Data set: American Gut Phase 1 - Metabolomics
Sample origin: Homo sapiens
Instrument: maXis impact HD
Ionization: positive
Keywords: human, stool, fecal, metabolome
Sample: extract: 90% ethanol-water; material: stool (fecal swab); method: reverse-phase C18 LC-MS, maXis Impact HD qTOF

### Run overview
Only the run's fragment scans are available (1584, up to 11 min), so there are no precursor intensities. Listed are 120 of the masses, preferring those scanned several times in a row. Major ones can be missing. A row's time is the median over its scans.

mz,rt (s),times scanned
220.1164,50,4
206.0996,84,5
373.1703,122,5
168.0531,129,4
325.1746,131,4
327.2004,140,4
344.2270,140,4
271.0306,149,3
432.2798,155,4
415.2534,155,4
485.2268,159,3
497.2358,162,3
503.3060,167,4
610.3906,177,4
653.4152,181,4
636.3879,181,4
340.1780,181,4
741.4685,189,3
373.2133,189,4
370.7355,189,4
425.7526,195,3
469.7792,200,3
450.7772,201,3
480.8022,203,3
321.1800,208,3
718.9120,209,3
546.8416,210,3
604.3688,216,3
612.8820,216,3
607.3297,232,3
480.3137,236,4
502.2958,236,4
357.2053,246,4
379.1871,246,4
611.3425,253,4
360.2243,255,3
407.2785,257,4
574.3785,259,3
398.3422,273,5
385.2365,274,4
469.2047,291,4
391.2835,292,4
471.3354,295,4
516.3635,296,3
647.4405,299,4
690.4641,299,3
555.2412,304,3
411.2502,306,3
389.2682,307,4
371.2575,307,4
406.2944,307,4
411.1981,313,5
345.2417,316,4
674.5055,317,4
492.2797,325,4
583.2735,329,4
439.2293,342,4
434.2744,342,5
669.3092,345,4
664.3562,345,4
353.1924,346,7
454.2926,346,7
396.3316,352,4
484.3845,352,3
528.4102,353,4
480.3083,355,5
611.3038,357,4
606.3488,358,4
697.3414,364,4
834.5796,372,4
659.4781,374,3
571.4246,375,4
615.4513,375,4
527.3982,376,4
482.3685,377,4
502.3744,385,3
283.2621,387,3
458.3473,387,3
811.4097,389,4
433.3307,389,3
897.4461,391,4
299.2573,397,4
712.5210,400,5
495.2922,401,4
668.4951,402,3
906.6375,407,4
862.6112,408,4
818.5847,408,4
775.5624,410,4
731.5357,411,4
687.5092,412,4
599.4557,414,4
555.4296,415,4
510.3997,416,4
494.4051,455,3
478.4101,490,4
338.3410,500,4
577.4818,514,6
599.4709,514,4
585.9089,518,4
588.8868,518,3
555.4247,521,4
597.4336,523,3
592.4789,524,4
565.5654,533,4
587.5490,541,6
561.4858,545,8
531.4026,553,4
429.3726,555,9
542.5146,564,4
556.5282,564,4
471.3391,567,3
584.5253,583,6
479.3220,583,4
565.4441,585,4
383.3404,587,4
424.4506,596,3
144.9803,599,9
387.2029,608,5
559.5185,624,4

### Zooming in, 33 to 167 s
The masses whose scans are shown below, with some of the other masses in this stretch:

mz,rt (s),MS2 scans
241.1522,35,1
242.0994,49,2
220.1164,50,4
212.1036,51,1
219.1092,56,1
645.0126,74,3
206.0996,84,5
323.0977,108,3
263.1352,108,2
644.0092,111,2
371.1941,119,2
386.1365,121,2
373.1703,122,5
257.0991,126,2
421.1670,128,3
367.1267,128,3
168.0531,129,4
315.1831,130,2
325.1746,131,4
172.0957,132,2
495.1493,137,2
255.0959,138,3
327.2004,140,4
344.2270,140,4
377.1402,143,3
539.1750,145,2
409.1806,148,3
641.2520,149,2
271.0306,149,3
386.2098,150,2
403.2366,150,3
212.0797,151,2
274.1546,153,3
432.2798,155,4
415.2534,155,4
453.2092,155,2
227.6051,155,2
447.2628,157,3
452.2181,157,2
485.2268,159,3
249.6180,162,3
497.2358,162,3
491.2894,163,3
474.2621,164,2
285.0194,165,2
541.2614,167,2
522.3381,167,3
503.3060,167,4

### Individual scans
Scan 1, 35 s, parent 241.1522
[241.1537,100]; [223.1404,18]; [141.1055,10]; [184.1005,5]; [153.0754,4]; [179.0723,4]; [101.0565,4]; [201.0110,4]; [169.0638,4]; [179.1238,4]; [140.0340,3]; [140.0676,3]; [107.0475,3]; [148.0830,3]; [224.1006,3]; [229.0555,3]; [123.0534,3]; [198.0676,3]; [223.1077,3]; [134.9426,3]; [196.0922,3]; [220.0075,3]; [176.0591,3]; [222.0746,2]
Losses from the precursor: H2O to 223.1404. No formula scored well. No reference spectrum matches.

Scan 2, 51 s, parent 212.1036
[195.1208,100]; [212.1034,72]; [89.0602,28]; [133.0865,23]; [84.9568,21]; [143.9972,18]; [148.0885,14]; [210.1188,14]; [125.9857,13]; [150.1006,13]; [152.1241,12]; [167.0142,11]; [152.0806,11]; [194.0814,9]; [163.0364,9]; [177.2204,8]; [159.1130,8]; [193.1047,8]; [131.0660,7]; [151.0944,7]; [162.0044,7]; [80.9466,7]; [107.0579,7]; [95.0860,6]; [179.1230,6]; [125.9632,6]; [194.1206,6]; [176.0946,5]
Fragments with one fitting formula: 133.0865 C6H13O3+, 95.0860 C7H11+, 89.0602 C4H9O2+. No formula scored well. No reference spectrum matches.

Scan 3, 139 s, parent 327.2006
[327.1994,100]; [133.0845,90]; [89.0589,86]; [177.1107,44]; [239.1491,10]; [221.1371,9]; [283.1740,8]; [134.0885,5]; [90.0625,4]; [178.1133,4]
Ion formula C14H31O8+; adduct and structure open. Confidence 0.98. Class: Organooxygen compounds. This scan alone may not settle the call.
Peaks: 327.1994: precursor; 283.1740: C12H27O7+ (loss of C2H4O); 239.1491: C10H23O6+ (loss of C4H8O2); 221.1371: C10H21O5+ (loss of C4H10O3); 177.1107: C8H17O4+ (loss of C6H14O4); 89.0589: C4H9O2+

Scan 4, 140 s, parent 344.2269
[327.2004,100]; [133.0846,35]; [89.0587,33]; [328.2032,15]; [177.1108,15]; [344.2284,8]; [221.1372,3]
heptaethylene glycol, OCCOCCOCCOCCOCCOCCOCCO; C14H30O8, [M+NH4]+. No standard was run. Confidence 0.97. Class: Organooxygen compounds.
Candidates for C14H30O8 [M+NH4]+, with the chance of each: heptaethylene glycol, OCCOCCOCCOCCOCCOCCOCCO (0.97); other (0.03)
Peaks: 344.2284: precursor; 327.2004: C14H31O8+ (loss of NH3); 177.1108: C8H17O4+; 89.0587: C4H9O2+

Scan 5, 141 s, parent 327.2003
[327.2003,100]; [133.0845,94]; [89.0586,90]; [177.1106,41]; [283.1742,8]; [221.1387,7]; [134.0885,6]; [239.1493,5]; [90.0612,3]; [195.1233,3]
Appears at about the same time as scan 4, and together they fit one molecule, C14H30O8, as [M+NH4]+ there and [M+H]+ here. The ion is then C14H31O8+.

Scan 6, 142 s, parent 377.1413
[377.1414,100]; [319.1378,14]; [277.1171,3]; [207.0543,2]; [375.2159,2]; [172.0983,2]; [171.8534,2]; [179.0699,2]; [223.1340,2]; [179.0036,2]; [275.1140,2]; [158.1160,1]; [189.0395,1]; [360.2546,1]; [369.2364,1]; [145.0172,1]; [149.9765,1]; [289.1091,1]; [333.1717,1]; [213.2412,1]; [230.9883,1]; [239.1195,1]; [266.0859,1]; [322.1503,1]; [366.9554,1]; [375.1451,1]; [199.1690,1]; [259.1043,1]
Best ion formula, uncertain: C14H26NaO10+. This scan alone may not settle the call.

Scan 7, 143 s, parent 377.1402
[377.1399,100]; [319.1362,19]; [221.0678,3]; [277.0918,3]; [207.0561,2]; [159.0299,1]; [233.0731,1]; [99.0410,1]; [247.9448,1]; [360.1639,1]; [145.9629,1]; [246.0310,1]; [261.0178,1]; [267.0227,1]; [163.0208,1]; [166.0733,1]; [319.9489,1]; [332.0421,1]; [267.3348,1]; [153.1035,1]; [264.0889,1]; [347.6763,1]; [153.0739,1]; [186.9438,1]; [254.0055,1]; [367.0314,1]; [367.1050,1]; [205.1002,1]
Best ion formula, uncertain: C14H26NaO10+. This scan alone may not settle the call. Confidence 0.90.
Peaks: 377.1399: precursor; 277.0918: C11H17O8+; 163.0208: C3H8NaO6+; 99.0410: C3H8NaO2+

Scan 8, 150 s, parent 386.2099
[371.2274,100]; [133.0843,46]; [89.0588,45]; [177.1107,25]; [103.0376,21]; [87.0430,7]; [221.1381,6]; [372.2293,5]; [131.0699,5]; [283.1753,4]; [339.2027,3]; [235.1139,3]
Reads as magnesium adduct ion (MgC13H34N2O9+). Confidence 0.74.

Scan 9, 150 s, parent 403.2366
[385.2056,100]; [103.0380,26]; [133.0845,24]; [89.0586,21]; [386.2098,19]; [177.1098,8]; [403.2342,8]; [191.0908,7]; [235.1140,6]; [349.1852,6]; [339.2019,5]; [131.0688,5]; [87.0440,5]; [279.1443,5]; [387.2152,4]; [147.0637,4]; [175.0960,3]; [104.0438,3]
Reads as magnesium adduct ion (MgC14H36N4O6Na+). Confidence 0.73.

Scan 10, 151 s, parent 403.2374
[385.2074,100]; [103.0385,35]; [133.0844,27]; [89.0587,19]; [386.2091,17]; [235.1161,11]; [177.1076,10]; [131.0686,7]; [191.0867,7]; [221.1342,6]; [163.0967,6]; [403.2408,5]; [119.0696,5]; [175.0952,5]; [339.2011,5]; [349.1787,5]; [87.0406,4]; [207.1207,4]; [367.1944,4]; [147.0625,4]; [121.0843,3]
Reads as magnesium adduct ion (MgC14H36N4O6Na+). Confidence 0.73.

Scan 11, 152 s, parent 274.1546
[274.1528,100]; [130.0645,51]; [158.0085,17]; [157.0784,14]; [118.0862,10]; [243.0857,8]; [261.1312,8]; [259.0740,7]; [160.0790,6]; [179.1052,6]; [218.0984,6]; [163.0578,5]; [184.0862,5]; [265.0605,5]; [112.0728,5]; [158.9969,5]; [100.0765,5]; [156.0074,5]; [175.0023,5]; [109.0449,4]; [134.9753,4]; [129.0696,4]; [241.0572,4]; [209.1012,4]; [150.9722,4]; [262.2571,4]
Fragments with one fitting formula: 130.0645 C9H8N+, 129.0696 C10H9+, 118.0862 C5H12NO2+, 100.0765 C5H10NO+. No formula scored well. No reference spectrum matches.

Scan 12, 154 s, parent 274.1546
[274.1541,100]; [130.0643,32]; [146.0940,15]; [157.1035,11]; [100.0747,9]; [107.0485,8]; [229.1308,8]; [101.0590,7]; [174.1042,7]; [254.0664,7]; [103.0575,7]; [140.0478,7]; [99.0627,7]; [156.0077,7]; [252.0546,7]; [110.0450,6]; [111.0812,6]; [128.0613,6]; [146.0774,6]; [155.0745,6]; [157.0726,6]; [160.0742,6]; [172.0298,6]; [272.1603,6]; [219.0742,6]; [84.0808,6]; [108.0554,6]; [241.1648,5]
Fragments with one fitting formula: 130.0643 C9H8N+, 111.0812 C7H11O+, 84.0808 C5H10N+. No formula scored well. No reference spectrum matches.

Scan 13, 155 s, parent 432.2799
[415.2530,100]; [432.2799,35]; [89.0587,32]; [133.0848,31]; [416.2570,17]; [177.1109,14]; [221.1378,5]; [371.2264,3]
[M+NH4]+ of C18H38O10, probably Nonaethylene glycol, OCCOCCOCCOCCOCCOCCOCCOCCOCCO. Confidence 0.87.
Candidates for C18H38O10 [M+NH4]+, with the chance of each: Nonaethylene glycol, OCCOCCOCCOCCOCCOCCOCCOCCOCCO (0.87); other (0.13)
Peaks: 432.2799: precursor; 415.2530: C18H39O10+ (loss of NH3); 221.1378: C10H21O5+; 177.1109: C8H17O4+; 133.0848: C6H13O3+; 89.0587: C4H9O2+

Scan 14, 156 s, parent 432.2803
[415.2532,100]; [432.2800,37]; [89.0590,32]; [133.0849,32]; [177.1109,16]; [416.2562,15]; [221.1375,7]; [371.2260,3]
[M+NH4]+ of C18H38O10, probably Nonaethylene glycol, OCCOCCOCCOCCOCCOCCOCCOCCOCCO. Confidence 0.87. Class: Organooxygen compounds.
Candidates for C18H38O10 [M+NH4]+, with the chance of each: Nonaethylene glycol, OCCOCCOCCOCCOCCOCCOCCOCCOCCO (0.87); other (0.13)
Peaks: 432.2800: precursor; 415.2532: C18H39O10+ (loss of NH3); 221.1375: C10H21O5+; 177.1109: C8H17O4+; 133.0849: C6H13O3+; 89.0590: C4H9O2+

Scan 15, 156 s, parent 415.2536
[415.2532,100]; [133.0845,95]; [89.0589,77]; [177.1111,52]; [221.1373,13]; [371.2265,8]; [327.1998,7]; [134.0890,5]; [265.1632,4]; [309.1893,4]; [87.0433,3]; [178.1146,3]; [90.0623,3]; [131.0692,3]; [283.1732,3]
Elutes with scan 13, and the two masses fit one molecule, C18H38O10, as [M+NH4]+ there and [M+H]+ here. C18H38O10, seen as [M+H]+. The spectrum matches Nonaethylene glycol, OCCOCCOCCOCCOCCOCCOCCOCCOCCO (MSI level 2). A positional isomer or stereoisomer could give the same spectrum.
Peaks: 415.2532: precursor; 371.2265: C16H35O9+ (loss of C2H4O); 327.1998: C14H31O8+ (loss of C4H8O2); 309.1893: C14H29O7+ (loss of C4H10O3); 283.1732: C12H27O7+ (loss of C6H12O3); 265.1632: C12H25O6+ (loss of C6H14O4); 221.1373: C10H21O5+ (loss of C8H18O5); 177.1111: C8H17O4+; 131.0692: C6H11O3+; 89.0589: C4H9O2+; 87.0433: C4H7O2+

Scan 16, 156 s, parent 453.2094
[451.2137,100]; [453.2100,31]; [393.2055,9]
Elutes with scan 13, and together they fit one molecule, C18H38O10, as [M+NH4]+ there and [M+K]+ here. The ion is then C18H38KO10+.

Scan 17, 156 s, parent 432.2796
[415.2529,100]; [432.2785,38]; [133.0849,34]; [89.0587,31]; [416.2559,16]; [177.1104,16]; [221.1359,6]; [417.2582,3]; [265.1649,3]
[M+NH4]+ of C18H38O10, probably Nonaethylene glycol, OCCOCCOCCOCCOCCOCCOCCOCCOCCO. Confidence 0.87.
Candidates for C18H38O10 [M+NH4]+, with the chance of each: Nonaethylene glycol, OCCOCCOCCOCCOCCOCCOCCOCCOCCO (0.87); other (0.13)
Peaks: 432.2785: precursor; 415.2529: C18H39O10+ (loss of NH3); 133.0849: C6H13O3+; 89.0587: C4H9O2+

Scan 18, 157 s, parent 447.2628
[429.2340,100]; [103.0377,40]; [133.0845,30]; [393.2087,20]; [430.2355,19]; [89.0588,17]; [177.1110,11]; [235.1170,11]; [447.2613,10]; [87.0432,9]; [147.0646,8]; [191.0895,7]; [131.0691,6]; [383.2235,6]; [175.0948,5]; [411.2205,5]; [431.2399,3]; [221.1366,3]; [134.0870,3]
Fragments with one fitting formula: 89.0588 C4H9O2+, 87.0432 C4H7O2+. No formula scored well. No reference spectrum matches.

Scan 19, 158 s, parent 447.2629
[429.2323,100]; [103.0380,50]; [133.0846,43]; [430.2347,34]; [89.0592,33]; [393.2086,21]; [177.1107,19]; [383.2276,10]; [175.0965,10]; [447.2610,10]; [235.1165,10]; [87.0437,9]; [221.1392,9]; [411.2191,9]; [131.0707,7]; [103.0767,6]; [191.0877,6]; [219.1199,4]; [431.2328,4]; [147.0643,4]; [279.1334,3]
Fragments with one fitting formula: 131.0707 C6H11O3+, 103.0380 C4H7O3+, 89.0592 C4H9O2+, 87.0437 C4H7O2+. No formula scored well. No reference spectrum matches.

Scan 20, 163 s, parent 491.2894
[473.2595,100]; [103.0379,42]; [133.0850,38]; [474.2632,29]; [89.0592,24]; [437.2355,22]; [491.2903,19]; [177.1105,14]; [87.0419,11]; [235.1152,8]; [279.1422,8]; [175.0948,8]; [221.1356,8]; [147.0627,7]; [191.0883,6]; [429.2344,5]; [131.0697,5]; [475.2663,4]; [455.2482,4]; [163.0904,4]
Best ion formula, uncertain: C28H44O5P+. The call may need more than this one scan.

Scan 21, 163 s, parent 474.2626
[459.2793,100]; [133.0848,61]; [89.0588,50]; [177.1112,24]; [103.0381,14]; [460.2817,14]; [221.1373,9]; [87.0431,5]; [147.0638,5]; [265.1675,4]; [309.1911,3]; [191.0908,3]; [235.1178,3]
Fragments with one fitting formula: 103.0381 C4H7O3+, 89.0588 C4H9O2+, 87.0431 C4H7O2+. No formula scored well. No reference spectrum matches.

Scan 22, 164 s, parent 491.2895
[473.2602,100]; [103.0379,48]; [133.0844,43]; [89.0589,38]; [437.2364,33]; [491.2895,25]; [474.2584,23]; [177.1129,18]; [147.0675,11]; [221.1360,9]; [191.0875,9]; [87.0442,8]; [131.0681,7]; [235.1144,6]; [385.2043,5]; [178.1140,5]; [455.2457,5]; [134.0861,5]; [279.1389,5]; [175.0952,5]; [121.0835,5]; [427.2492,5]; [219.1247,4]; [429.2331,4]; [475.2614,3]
Best ion formula, uncertain: C28H44O5P+. The call may need more than this one scan.

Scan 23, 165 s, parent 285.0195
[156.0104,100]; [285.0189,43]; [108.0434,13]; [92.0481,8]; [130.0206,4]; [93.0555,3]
[M+H]+ of C10H9ClN4O2S; a weak lead is Sulfaclozine, Nc1ccc(S(=O)(=O)Nc2cncc(Cl)n2)cc1 or something close to it. Confidence 0.60. Class: Benzene and substituted derivatives. This scan alone may not settle the call.
Peaks: 285.0189: precursor; 156.0104: C6H6NO2S+ (loss of C4H4ClN3); 108.0434: C6H6NO+ (loss of C4H4ClN3OS)

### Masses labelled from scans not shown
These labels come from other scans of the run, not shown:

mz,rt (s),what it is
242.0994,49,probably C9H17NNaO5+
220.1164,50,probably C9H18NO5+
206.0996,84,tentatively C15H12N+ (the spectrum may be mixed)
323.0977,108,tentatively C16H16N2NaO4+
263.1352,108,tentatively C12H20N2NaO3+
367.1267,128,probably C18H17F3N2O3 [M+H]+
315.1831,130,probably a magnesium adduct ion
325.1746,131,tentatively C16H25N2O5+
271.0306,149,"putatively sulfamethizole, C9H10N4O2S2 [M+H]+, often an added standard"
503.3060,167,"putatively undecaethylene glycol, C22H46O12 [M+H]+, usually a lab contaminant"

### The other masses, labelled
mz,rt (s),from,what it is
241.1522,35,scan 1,unknown
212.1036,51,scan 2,unknown
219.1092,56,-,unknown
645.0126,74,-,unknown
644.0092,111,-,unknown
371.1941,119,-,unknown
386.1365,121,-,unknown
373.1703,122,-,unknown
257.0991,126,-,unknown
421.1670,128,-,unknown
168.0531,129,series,"likely a PEG-type polymer or detergent, in a series with steps of C2H4O"
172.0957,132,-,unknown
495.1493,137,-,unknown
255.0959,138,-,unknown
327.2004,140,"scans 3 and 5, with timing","probably [M+H]+ of the molecule that gives 344.2270 (heptaethylene glycol), usually a lab contaminant"
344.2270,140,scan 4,"heptaethylene glycol, C14H30O8 [M+NH4]+, usually a lab contaminant"
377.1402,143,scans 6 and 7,tentatively C14H26NaO10+
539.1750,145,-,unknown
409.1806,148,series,"likely a PEG-type polymer or detergent, in a series with steps of C2H4O"
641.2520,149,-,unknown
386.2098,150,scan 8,probably a magnesium adduct ion
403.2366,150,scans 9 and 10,probably a magnesium adduct ion
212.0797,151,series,"likely a PEG-type polymer or detergent, in a series with steps of C2H4O"
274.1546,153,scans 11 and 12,unknown
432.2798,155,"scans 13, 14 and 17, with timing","probably [M+NH4]+ of the molecule that gives 415.2534 (putatively Nonaethylene glycol), usually a lab contaminant"
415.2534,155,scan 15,"putatively Nonaethylene glycol, C18H38O10 [M+H]+, usually a lab contaminant"
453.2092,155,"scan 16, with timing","probably [M+K]+ of the molecule that gives 415.2534 (putatively Nonaethylene glycol), usually a lab contaminant"
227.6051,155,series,"likely a PEG-type polymer or detergent, in a series with steps of C2H4O"
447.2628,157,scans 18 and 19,unknown
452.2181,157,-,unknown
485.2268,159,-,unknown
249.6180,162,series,"likely a PEG-type polymer or detergent, in a series with steps of C2H4O"
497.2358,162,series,"likely a PEG-type polymer or detergent, in a series with steps of C2H4O"
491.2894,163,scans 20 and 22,tentatively C28H44O5P+
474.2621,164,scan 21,unknown
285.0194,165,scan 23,"tentatively Sulfaclozine or an isomer, C10H9ClN4O2S [M+H]+, often an added standard"
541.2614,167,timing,"probably [M+K]+ of the molecule that gives 503.3060 (putatively undecaethylene glycol), usually a lab contaminant"
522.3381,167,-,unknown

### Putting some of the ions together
- At 140 s, 2 masses probably come from one molecule, heptaethylene glycol (C14H30O8), usually a lab contaminant: 344.2270 [M+NH4]+ and 327.2004 [M+H]+.
- At 155 s, 3 masses probably come from one molecule, putatively Nonaethylene glycol (C18H38O10), usually a lab contaminant: 415.2534 [M+H]+, 432.2798 [M+NH4]+ and 453.2092 [M+K]+.
- At 167 s, 2 masses probably come from one molecule, putatively undecaethylene glycol (C22H46O12), usually a lab contaminant: 503.3060 [M+H]+ and 541.2614 [M+K]+.